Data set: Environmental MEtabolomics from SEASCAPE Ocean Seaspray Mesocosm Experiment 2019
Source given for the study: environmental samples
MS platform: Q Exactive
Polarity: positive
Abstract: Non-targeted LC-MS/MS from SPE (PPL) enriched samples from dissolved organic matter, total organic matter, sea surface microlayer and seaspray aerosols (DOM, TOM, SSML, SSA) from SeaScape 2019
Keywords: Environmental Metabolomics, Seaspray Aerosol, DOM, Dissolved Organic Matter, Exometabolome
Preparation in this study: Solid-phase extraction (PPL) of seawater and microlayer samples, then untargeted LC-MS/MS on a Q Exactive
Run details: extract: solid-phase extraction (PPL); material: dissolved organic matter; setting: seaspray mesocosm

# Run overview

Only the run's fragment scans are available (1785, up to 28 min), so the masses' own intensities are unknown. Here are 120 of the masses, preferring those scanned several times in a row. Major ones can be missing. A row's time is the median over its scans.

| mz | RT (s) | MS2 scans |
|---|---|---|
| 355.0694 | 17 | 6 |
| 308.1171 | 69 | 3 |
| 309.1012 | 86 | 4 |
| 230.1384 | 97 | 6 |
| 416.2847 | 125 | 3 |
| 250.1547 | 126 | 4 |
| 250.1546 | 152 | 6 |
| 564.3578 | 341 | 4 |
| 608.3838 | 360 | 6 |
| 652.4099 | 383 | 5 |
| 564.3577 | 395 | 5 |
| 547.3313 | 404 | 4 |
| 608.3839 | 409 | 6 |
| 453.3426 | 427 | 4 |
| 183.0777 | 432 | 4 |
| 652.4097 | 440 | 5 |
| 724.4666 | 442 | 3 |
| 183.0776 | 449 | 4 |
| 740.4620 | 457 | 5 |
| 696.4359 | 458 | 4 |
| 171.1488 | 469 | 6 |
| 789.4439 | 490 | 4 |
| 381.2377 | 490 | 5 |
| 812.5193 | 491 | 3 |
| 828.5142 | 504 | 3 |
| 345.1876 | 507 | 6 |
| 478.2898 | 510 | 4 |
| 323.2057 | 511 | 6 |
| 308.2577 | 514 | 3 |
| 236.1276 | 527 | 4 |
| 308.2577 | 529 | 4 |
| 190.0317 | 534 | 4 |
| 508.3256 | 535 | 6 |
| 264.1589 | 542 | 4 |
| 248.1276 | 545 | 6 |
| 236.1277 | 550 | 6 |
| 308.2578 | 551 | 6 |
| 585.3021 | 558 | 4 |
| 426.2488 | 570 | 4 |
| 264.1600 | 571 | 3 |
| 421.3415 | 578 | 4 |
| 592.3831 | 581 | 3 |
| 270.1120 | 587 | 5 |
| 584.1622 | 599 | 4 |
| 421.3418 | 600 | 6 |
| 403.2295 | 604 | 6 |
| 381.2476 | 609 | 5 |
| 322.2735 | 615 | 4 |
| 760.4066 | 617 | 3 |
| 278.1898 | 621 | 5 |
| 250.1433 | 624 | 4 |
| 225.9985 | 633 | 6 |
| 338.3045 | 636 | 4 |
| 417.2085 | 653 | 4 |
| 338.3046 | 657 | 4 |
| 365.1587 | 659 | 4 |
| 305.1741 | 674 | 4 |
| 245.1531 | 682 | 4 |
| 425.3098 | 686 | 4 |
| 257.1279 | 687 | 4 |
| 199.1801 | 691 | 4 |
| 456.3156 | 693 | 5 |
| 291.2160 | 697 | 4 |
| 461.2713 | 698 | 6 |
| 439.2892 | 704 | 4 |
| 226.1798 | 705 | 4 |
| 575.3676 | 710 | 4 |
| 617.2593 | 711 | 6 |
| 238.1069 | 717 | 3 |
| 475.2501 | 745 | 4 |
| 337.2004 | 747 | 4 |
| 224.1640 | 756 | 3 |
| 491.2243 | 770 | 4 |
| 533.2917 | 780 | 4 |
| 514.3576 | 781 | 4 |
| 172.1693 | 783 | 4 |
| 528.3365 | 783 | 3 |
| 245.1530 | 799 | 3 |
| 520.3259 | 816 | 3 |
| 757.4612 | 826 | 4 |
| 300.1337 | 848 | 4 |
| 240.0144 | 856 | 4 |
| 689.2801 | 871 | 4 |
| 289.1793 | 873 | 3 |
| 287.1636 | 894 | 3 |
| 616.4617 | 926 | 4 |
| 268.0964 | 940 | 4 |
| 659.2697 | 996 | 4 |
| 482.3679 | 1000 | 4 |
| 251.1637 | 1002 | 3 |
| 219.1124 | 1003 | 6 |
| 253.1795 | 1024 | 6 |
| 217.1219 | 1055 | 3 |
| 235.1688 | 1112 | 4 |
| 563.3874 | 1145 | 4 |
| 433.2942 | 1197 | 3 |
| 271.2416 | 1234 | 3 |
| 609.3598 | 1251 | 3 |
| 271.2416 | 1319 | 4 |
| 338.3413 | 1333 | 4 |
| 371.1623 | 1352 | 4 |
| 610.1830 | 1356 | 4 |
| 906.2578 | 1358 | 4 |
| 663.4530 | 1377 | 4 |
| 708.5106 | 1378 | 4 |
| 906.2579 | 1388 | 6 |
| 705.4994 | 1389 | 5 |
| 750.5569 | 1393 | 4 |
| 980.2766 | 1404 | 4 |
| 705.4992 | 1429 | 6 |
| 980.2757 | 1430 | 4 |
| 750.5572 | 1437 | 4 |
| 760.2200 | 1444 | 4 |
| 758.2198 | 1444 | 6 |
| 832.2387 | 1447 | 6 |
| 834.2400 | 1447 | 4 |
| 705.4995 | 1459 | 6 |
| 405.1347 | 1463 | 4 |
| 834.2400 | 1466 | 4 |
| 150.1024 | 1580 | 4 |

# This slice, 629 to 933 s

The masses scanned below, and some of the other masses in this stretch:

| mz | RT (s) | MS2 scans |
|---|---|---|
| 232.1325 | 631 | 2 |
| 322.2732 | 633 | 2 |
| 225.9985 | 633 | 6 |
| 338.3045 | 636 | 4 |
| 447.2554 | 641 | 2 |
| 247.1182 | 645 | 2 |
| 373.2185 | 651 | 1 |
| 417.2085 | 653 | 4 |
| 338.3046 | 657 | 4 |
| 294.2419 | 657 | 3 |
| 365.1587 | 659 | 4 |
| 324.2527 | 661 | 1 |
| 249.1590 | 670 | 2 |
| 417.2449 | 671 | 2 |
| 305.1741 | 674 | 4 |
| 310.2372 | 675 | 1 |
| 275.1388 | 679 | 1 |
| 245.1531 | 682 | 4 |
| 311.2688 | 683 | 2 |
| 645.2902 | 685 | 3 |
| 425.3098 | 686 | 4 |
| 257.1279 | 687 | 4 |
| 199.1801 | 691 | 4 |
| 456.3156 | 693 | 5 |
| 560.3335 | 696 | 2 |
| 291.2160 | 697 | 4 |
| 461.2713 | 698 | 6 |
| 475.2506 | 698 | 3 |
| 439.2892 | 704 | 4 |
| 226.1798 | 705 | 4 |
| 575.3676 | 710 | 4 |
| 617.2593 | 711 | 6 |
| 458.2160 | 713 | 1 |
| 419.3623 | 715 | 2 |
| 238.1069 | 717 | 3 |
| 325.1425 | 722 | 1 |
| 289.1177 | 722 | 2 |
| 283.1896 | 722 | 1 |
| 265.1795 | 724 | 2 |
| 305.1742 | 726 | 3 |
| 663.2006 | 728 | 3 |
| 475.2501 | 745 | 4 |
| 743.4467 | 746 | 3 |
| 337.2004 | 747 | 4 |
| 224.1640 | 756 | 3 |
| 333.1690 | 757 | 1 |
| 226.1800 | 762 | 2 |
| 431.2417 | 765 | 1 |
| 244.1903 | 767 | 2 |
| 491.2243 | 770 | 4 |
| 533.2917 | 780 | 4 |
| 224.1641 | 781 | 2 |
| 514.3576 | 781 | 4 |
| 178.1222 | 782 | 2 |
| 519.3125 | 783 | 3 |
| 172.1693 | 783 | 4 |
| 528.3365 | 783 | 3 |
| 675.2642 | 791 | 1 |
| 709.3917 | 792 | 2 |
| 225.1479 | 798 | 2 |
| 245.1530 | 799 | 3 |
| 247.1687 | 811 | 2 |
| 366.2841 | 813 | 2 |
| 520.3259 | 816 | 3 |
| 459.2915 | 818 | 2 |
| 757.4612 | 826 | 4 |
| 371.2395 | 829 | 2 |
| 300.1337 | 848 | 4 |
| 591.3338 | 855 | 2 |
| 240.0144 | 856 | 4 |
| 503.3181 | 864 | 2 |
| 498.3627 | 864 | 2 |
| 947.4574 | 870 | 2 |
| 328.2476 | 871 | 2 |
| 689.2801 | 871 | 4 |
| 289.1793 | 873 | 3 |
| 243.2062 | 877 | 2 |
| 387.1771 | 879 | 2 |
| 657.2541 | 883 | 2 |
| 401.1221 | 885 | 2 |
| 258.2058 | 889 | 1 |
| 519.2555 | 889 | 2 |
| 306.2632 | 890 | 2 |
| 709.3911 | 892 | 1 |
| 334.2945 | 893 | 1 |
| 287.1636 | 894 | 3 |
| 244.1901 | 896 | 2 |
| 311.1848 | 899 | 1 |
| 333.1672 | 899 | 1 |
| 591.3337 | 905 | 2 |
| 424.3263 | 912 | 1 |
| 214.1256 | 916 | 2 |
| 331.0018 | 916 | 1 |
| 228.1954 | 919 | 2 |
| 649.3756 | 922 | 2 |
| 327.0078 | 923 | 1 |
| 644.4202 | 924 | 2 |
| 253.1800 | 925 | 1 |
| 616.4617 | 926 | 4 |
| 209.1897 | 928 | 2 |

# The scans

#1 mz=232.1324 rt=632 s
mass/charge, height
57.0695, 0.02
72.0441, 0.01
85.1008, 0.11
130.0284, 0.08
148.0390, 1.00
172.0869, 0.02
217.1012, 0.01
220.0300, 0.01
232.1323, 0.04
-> C14H18NO2+; most likely C14H17NO2 as [M+H]+. No structure assigned. Estimated probability 0.86.
Fragment ions: 232.1323 = C14H18NO2+ (precursor) | 148.0390 = C8H6NO2+ | 85.1008 = C6H13+

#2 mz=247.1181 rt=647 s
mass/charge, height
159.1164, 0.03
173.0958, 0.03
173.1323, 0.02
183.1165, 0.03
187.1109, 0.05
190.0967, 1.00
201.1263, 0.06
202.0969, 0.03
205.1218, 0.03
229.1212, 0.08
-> C12H15N4O2+; most likely C12H14N4O2 as [M+H]+. No structure assigned. Estimated probability 0.87.
Fragment ions: 190.0967 = C10H12N3O+

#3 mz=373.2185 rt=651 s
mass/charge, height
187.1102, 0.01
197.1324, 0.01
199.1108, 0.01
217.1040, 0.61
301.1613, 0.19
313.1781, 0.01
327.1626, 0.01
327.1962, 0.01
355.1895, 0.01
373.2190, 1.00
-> No confident match or formula.

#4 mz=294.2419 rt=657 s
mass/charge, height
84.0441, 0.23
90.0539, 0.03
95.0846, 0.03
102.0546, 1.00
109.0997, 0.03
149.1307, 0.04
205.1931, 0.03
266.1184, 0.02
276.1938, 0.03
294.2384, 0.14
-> C18H32NO2+; most likely C18H31NO2 as [M+H]+. No structure assigned. Estimated probability 0.83.
Structure candidates for C18H31NO2 [M+H]+, most likely first: CC(C)=CCCC(C)=CCCC(C)=CCNCCC(=O)O (in silico) 0.20 | COC(=O)CNCC=C(C)CCC=C(C)CCC=C(C)C 0.04 | none of these 0.76
Fragment ions: 102.0546 = C4H8NO2+ | 84.0441 = C4H6NO+

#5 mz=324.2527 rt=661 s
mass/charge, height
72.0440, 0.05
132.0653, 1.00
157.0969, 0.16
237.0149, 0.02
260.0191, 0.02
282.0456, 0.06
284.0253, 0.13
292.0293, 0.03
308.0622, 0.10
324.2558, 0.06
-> Candidate ion formulas, none certain: C19H34NO3+ 0.62. The first would be C19H33NO3 as [M+H]+. Assuming C19H34NO3+: peaks explained: 132.0653 C5H10NO3+, 72.0440 C3H6NO+.

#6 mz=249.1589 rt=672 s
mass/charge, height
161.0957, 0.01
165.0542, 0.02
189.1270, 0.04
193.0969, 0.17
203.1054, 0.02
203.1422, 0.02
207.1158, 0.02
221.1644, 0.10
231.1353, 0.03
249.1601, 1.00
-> Losses from the precursor: CO to 221.1644, C4H8 to 193.0969. Candidate ion formulas, none certain: C14H21N2O2+ 0.13.

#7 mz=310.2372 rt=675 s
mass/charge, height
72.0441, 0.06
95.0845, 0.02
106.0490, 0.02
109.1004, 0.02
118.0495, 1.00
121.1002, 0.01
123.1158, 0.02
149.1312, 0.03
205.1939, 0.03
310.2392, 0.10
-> C18H32NO3+; most likely C18H31NO3 as [M+H]+. No structure assigned. Estimated probability 0.76.
Structure candidates for C18H31NO3 [M+H]+, most likely first: CC(C)=CCCC(C)=CCCC(C)=CCNC(CO)C(=O)O (in silico) 0.17 | none of these 0.83
Fragment ions: 310.2392 = C18H32NO3+ (precursor) | 118.0495 = C4H8NO3+ | 72.0441 = C3H6NO+

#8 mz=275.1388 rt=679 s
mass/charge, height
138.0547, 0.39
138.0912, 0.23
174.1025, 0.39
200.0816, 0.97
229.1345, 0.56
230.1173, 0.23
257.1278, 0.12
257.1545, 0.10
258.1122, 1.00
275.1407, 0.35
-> The ion is C15H19N2O3+.

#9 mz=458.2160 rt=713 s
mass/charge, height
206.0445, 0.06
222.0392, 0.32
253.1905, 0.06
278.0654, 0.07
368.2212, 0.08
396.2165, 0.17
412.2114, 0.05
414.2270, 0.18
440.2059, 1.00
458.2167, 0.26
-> C25H32NO7+; most likely C25H31NO7 as [M+H]+. No structure assigned. Estimated probability 0.77.
Structure candidates for C25H31NO7 [M+H]+, most likely first: Thallusin, CC1(C)CCCC2(C)C1CCC1(C)OC(C(=O)O)=C(c3ccc(C(=O)O)nc3C(=O)O)CC12 0.34 | none of these 0.66
Fragment ions: 458.2167 = C25H32NO7+ (precursor) | 440.2059 = C25H30NO6+ | 414.2270 = C24H32NO5+ | 412.2114 = C24H30NO5+ | 396.2165 = C24H30NO4+ | 368.2212 = C23H30NO3+ | 278.0654 = C13H12NO6+ | 222.0392 = C10H8NO5+ | 206.0445 = C10H8NO4+

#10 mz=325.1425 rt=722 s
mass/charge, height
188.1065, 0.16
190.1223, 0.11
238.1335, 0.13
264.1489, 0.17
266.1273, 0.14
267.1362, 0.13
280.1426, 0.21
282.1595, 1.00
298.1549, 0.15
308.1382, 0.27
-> The ion is C20H21O4+. This scan alone may not settle the call. Much of the strong signal is not assigned to this ion.

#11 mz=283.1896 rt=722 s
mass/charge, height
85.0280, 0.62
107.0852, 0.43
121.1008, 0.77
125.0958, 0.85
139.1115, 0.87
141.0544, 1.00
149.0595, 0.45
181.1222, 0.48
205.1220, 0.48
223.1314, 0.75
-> Tentative composition C16H27O4+. Estimated probability 0.90.
Structure candidates for C16H26O4 [M+H]+, most likely first: propyl 2-(2-butyl-3-oxocyclopentyl)-3-oxobutanoate, CCCCC1C(=O)CCC1C(C(C)=O)C(=O)OCCC 0.06 | 12-trans-Hydroxy juvenile hormone III, COC(=O)C=C(C)CCC=C(C)CCC1OC1(C)CO 0.05 | none of these 0.89
Fragment ions: 223.1314 = C13H19O3+ | 205.1220 = C13H17O2+ | 181.1222 = C11H17O2+ | 149.0595 = C9H9O2+ | 141.0544 = C7H9O3+ | 139.1115 = C9H15O+ | 125.0958 = C8H13O+ | 121.1008 = C9H13+ | 107.0852 = C8H11+ | 85.0280 = C4H5O2+

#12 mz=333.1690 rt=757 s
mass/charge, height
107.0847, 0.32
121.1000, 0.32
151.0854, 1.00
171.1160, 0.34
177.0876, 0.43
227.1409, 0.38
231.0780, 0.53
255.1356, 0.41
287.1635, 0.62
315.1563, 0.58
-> Losses from the precursor: CH2O2 to 287.1635, C6H10O5 to 171.1160. Low-mass fragments fit 171.1160 C13H15+.

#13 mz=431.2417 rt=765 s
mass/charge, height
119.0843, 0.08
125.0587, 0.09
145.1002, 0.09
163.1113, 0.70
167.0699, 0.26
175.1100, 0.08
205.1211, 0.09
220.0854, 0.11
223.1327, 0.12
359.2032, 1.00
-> Tentative composition C25H35O6+.

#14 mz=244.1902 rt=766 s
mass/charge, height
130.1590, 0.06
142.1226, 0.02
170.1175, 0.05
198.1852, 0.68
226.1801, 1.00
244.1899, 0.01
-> Tentatively 5-(dibutylamino)-5-oxopentanoic acid, CCCCN(CCCC)C(=O)CCCC(=O)O (C13H25NO3, [M+H]+). Estimated probability 0.52. Likely class: Fatty Acyls.
Structure candidates for C13H25NO3 [M+H]+, most likely first: 5-(dibutylamino)-5-oxopentanoic acid, CCCCN(CCCC)C(=O)CCCC(=O)O 0.52 | 5-[bis(2-methylpropyl)amino]-5-oxopentanoic acid, CC(C)CN(CC(C)C)C(=O)CCCC(=O)O 0.05 | none of these 0.43
Fragment ions: 244.1899 = C13H26NO3+ (precursor) | 226.1801 = C13H24NO2+ | 198.1852 = C12H24NO+ | 170.1175 = C9H16NO2+ | 130.1590 = C8H20N+

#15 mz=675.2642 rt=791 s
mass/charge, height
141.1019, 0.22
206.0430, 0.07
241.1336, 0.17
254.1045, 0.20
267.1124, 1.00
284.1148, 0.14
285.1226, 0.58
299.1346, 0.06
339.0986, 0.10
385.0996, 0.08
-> C35H39N4O10+; most likely C35H38N4O10 as [M+H]+. No structure assigned. Estimated probability 0.78. Likely class: Tetrapyrroles and derivatives.
Fragment ions: 339.0986 = C21H13N3O2+• | 299.1346 = C12H19N4O5+ | 285.1226 = C16H17N2O3+ | 284.1148 = C16H16N2O3+• | 267.1124 = C16H15N2O2+ | 254.1045 = C15H14N2O2+• | 241.1336 = C15H17N2O+ | 141.1019 = C7H13N2O+

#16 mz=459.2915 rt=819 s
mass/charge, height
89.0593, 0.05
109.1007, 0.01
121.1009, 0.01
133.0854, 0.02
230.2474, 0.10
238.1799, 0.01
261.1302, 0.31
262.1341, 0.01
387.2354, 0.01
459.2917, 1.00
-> C22H44NaO8+; most likely C22H44O8 as [M+Na]+. No structure assigned. Estimated probability 0.81.
Fragment ions: 459.2917 = C22H44NaO8+ (precursor) | 261.1302 = C10H22NaO6+ | 133.0854 = C6H13O3+ | 89.0593 = C4H9O2+

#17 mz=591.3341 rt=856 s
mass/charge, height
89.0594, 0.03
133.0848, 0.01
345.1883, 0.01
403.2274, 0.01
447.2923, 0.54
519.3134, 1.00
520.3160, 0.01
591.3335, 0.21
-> Tentative composition C27H52NaO12+. Estimated probability 0.53.
Fragment ions: 591.3335 = C27H52NaO12+ (precursor) | 519.3134 = C24H48NaO10+ | 447.2923 = C21H44NaO8+

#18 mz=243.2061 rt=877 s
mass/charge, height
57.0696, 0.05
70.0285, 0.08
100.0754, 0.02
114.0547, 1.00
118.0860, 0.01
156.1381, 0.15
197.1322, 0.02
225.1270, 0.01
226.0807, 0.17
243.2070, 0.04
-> Tentatively N,N-dibutylmorpholine-4-carboxamide, CCCCN(CCCC)C(=O)N1CCOCC1 (C13H26N2O2, [M+H]+). Estimated probability 0.52.
Structure candidates for C13H26N2O2 [M+H]+, most likely first: N,N-dibutylmorpholine-4-carboxamide, CCCCN(CCCC)C(=O)N1CCOCC1 0.52 | none of these 0.48
Fragment ions: 243.2070 = C13H27N2O2+ (precursor) | 156.1381 = C9H18NO+ | 114.0547 = C5H8NO2+ | 70.0285 = C3H4NO+ | 57.0696 = C4H9+

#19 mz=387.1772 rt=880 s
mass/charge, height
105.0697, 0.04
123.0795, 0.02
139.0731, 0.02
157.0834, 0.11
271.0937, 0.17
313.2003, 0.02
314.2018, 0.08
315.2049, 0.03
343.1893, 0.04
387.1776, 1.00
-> Tentative composition C20H28NaO6+. This scan alone may not settle the call. Estimated probability 0.84.
Fragment ions: 387.1776 = C20H28NaO6+ (precursor) | 271.0937 = C14H16NaO4+ | 157.0834 = C6H14NaO3+ | 139.0731 = C6H12NaO2+ | 123.0795 = C8H11O+ | 105.0697 = C8H9+

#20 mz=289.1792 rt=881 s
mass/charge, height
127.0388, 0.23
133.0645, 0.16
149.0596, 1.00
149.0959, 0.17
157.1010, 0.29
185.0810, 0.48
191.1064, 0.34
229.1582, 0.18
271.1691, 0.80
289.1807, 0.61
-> C18H25O3+; most likely C18H24O3 as [M+H]+. No structure assigned. Estimated probability 0.87.
Fragment ions: 289.1807 = C18H25O3+ (precursor) | 271.1691 = C18H23O2+ | 229.1582 = C16H21O+ | 191.1064 = C12H15O2+ | 157.1010 = C12H13+ | 149.0959 = C10H13O+ | 149.0596 = C9H9O2+ | 133.0645 = C9H9O+ | 127.0388 = C6H7O3+

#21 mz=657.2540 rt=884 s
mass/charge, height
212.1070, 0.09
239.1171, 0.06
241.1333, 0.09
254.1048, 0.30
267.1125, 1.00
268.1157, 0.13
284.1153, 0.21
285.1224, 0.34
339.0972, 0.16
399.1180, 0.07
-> Tentative composition C35H37N4O9+. Estimated probability 0.69. Likely class: Tetrapyrroles and derivatives.
Fragment ions: 399.1180 = C20H19N2O7+ | 339.0972 = C18H15N2O5+ | 285.1224 = C16H17N2O3+ | 284.1153 = C16H16N2O3+• | 267.1125 = C16H15N2O2+ | 254.1048 = C15H14N2O2+• | 241.1333 = C15H17N2O+ | 239.1171 = C15H15N2O+ | 212.1070 = C14H14NO+

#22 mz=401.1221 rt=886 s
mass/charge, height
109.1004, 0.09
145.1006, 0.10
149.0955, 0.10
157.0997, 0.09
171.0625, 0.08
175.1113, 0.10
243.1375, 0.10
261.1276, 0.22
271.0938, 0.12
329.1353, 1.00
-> Tentative composition C21H21O8+. This scan alone may not settle the call.

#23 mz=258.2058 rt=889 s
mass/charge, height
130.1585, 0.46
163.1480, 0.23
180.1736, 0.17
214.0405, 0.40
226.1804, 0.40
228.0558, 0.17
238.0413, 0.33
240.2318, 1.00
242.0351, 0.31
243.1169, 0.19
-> The ion is C14H28NO3+. This scan alone may not settle the call.

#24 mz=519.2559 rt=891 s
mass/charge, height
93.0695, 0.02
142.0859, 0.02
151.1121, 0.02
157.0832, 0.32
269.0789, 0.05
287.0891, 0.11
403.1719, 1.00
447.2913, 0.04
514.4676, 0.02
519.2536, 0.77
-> Tentative composition C26H40NaO9+. Estimated probability 0.81.
Fragment ions: 519.2536 = C26H40NaO9+ (precursor) | 403.1719 = C20H28NaO7+ | 287.0891 = C14H16NaO5+ | 157.0832 = C6H14NaO3+

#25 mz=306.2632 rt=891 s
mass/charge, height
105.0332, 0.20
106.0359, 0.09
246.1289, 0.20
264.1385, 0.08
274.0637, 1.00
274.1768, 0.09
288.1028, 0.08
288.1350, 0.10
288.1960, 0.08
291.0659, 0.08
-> Tentative composition C16H36NO4+. This scan alone may not settle the call.

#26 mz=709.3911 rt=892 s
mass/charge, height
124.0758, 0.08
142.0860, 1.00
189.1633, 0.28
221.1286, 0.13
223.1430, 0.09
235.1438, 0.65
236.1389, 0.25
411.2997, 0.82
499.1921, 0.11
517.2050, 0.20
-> Low-mass fragments fit 142.0860 C7H12NO2+, 124.0758 C7H10NO+.

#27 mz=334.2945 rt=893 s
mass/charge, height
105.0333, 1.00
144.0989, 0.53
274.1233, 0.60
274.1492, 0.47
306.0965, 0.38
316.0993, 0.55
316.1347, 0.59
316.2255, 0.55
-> Tentative composition C18H40NO4+.

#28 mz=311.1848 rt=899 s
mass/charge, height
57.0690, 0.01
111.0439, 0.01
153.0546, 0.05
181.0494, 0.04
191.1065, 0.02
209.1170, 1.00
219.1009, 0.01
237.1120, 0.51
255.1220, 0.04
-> C17H27O5+; most likely C17H26O5 as [M+H]+. No structure assigned. Estimated probability 0.83.
Fragment ions: 237.1120 = C13H17O4+ | 209.1170 = C12H17O3+ | 181.0494 = C9H9O4+ | 153.0546 = C8H9O3+

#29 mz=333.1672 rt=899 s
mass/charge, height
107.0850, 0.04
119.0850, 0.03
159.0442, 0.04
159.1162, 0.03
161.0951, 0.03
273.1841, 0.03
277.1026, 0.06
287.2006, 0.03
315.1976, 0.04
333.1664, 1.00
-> Appears at about the same time as scan 28, and together they fit one molecule, C17H26O5, as [M+H]+ there and [M+Na]+ here. That would make the ion C17H26NaO5+.
Fragment ions: 333.1664 = C17H26NaO5+ (precursor) | 161.0951 = C11H13O+ | 159.1162 = C12H15+ | 159.0442 = C10H7O2+ | 119.0850 = C9H11+ | 107.0850 = C8H11+

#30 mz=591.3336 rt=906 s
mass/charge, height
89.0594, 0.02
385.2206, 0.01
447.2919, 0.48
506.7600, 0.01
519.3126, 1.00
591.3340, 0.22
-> Tentative composition C27H52NaO12+. Estimated probability 0.53.
Fragment ions: 591.3340 = C27H52NaO12+ (precursor) | 519.3126 = C24H48NaO10+ | 447.2919 = C21H44NaO8+

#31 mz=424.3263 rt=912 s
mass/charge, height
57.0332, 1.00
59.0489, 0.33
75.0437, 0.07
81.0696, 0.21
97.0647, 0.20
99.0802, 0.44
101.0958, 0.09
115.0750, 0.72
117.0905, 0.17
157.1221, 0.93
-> Tentatively C=CCOCC(C)OCC(C)OCC(C)OCC(C)OCC(C)OCC(C)O (C21H42O7, [M+NH4]+). Estimated probability 0.62. Likely class: Organooxygen compounds.
Structure candidates for C21H42O7 [M+NH4]+, most likely first: C=CCOCC(C)OCC(C)OCC(C)OCC(C)OCC(C)OCC(C)O 0.62 | C=CCOC(C)COC(C)COC(C)COC(C)COC(C)COC(C)CO (in silico) 0.03 | none of these 0.35
Fragment ions: 157.1221 = C9H17O2+ | 117.0905 = C6H13O2+ | 115.0750 = C6H11O2+ | 101.0958 = C6H13O+ | 99.0802 = C6H11O+ | 97.0647 = C6H9O+ | 81.0696 = C6H9+ | 75.0437 = C3H7O2+ | 59.0489 = C3H7O+ | 57.0332 = C3H5O+

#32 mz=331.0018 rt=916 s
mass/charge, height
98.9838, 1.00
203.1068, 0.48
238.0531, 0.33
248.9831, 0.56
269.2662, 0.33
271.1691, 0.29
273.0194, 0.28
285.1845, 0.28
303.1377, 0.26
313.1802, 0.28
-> Unassigned.

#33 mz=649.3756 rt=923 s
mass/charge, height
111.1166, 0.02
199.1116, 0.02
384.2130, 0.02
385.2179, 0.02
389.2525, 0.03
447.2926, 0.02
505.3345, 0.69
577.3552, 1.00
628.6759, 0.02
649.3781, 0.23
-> Tentative composition C30H58NaO13+. Estimated probability 0.56.

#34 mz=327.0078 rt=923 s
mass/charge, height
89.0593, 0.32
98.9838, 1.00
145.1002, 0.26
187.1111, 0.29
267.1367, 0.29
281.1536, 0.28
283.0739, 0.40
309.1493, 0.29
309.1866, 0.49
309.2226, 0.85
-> Tentative composition C9H19Cl3O4P+. This scan alone may not settle the call.

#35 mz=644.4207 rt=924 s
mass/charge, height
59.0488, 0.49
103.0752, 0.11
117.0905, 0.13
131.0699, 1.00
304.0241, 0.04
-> C30H62NO13+; most likely C30H58O13 as [M+NH4]+. No structure assigned. Estimated probability 0.89.
Fragment ions: 131.0699 = C6H11O3+ | 117.0905 = C6H13O2+ | 103.0752 = C5H11O2+ | 59.0488 = C3H7O+

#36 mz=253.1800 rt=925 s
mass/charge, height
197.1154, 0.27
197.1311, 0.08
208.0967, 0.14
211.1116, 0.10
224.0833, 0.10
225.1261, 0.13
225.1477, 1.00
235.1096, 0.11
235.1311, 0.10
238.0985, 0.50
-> Tentative composition C15H25O3+.

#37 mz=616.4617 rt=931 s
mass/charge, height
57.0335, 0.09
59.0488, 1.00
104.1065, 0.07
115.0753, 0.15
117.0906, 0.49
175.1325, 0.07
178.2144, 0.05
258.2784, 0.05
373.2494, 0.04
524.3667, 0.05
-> [M+NH4]+ of C30H62O11, probably PPG (10), CC(O)COC(C)COC(C)COC(C)COC(C)COC(C)COC(C)COC(C)COC(C)COC(C)CO. Estimated probability 0.79.
Structure candidates for C30H62O11 [M+NH4]+, most likely first: PPG (10), CC(O)COC(C)COC(C)COC(C)COC(C)COC(C)COC(C)COC(C)COC(C)COC(C)CO 0.79 | CC(O)COC(C)COC(C)COC(C)COC(C)COCC(C)OCC(C)OCC(C)OCC(C)OCC(C)O 0.06 | none of these 0.15
Fragment ions: 258.2784 = C16H36NO+ | 175.1325 = C9H19O3+ | 117.0906 = C6H13O2+ | 115.0753 = C6H11O2+ | 59.0488 = C3H7O+ | 57.0335 = C3H5O+

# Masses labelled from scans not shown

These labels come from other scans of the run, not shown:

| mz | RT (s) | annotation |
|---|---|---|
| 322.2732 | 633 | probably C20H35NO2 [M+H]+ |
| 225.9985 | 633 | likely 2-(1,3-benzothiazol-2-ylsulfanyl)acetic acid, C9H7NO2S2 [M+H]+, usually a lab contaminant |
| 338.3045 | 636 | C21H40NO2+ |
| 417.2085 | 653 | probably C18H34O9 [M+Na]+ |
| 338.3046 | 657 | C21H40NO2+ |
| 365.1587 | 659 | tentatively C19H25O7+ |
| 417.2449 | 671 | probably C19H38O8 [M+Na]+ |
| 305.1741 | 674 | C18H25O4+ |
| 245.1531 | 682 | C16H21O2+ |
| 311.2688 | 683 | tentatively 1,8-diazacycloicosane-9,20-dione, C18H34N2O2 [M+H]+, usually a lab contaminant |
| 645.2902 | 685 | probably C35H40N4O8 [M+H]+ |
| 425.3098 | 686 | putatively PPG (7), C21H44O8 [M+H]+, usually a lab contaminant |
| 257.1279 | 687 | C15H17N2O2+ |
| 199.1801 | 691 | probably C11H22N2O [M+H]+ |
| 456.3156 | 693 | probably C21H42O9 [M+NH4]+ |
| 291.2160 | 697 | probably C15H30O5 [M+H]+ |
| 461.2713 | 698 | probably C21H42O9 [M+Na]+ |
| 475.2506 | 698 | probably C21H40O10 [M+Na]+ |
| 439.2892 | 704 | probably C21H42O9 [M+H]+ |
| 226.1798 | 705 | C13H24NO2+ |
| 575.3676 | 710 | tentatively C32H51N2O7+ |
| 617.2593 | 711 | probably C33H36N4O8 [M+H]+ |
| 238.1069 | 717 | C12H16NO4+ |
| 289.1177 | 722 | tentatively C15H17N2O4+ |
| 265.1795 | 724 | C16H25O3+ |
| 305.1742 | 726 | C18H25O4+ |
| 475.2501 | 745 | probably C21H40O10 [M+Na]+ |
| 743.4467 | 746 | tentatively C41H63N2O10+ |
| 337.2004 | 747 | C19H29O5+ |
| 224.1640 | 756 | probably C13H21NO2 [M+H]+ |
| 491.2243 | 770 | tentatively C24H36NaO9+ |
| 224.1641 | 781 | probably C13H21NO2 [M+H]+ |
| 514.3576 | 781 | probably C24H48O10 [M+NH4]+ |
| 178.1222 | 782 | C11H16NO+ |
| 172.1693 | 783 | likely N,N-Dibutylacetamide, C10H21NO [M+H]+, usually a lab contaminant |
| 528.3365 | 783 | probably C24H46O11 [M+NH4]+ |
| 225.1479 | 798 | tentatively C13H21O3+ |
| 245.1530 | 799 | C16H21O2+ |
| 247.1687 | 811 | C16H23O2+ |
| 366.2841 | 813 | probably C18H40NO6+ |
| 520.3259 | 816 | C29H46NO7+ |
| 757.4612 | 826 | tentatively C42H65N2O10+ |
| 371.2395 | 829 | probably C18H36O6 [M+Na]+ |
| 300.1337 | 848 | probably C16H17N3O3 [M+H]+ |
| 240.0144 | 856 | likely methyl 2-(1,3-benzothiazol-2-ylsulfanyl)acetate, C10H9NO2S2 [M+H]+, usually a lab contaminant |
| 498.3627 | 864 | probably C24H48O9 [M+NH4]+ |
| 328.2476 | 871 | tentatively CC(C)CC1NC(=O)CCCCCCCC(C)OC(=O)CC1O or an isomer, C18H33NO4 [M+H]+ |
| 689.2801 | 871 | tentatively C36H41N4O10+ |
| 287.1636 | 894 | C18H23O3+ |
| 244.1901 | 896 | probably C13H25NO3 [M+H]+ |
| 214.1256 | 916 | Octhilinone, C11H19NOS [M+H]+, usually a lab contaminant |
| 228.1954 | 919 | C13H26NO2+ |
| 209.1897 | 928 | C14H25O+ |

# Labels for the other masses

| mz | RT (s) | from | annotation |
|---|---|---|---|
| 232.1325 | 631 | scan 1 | probably C14H17NO2 [M+H]+ |
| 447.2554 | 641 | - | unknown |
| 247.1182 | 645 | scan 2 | probably C12H14N4O2 [M+H]+ |
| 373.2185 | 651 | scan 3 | unknown |
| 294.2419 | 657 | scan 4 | probably C18H31NO2 [M+H]+ |
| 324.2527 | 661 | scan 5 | unknown |
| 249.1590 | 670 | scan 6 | unknown |
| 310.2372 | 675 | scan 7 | probably C18H31NO3 [M+H]+ |
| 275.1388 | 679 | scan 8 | probably C15H19N2O3+ |
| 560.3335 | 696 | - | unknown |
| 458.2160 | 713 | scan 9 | probably C25H31NO7 [M+H]+ |
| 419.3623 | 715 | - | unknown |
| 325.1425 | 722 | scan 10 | probably C20H21O4+ (the spectrum may be mixed) |
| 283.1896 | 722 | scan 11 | tentatively C16H27O4+ |
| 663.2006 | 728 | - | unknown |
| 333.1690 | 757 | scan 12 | unknown |
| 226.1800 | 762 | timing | probably [M+H-H2O]+ of the molecule that gives 244.1903 (tentatively 5-(dibutylamino)-5-oxopentanoic acid) |
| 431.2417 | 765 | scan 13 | tentatively C25H35O6+ |
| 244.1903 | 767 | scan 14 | tentatively 5-(dibutylamino)-5-oxopentanoic acid, C13H25NO3 [M+H]+ |
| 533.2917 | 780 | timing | probably [M+Na]+ of the molecule that gives 528.3365 (C24H46O11) |
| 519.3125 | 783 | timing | probably [M+Na]+ of the molecule that gives 514.3576 (C24H48O10) |
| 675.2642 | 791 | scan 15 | probably C35H38N4O10 [M+H]+ |
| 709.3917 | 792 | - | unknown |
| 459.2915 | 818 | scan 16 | probably C22H44O8 [M+Na]+ |
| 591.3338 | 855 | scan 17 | tentatively C27H52NaO12+ |
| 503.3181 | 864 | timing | probably [M+Na]+ of the molecule that gives 498.3627 (C24H48O9) |
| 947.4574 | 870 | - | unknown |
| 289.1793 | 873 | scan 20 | probably C18H24O3 [M+H]+ |
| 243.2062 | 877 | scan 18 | tentatively N,N-dibutylmorpholine-4-carboxamide, C13H26N2O2 [M+H]+, usually a lab contaminant |
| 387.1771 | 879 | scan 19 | tentatively C20H28NaO6+ |
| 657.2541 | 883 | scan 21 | tentatively C35H37N4O9+ |
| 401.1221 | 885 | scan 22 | tentatively C21H21O8+ |
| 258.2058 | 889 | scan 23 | probably C14H28NO3+ |
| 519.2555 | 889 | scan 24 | tentatively C26H40NaO9+ |
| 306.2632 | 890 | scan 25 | tentatively C16H36NO4+ |
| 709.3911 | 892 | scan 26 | unknown |
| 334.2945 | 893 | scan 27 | tentatively C18H40NO4+ |
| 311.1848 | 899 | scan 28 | probably C17H26O5 [M+H]+ |
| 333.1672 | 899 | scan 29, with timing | probably [M+Na]+ of the molecule that gives 311.1848 (C17H26O5) |
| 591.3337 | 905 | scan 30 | tentatively C27H52NaO12+ |
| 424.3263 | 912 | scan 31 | tentatively C=CCOCC(C)OCC(C)OCC(C)OCC(C)OCC(C)OCC(C)O, C21H42O7 [M+NH4]+, usually a lab contaminant |
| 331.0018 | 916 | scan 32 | unknown |
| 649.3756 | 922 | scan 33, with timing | probably [M+Na]+ of the molecule that gives 644.4202 (C30H58O13) |
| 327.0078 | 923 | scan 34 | tentatively C9H19Cl3O4P+ |
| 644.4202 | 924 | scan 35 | probably C30H58O13 [M+NH4]+ |
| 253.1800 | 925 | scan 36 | tentatively C15H25O3+ |
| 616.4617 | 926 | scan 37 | likely PPG (10), C30H62O11 [M+NH4]+, usually a lab contaminant |

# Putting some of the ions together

- At 767 s, 2 masses probably come from one molecule, tentatively 5-(dibutylamino)-5-oxopentanoic acid (C13H25NO3): 244.1903 [M+H]+ and 226.1800 [M+H-H2O]+.
- At 781 s, 2 masses probably come from one molecule, C24H48O10: 514.3576 [M+NH4]+ and 519.3125 [M+Na]+.
- At 783 s, 2 masses probably come from one molecule, C24H46O11: 528.3365 [M+NH4]+ and 533.2917 [M+Na]+.
- At 864 s, 2 masses probably come from one molecule, C24H48O9: 498.3627 [M+NH4]+ and 503.3181 [M+Na]+.
- At 899 s, 2 masses probably come from one molecule, C17H26O5: 311.1848 [M+H]+ and 333.1672 [M+Na]+.
- At 924 s, 2 masses probably come from one molecule, C30H58O13: 644.4202 [M+NH4]+ and 649.3756 [M+Na]+.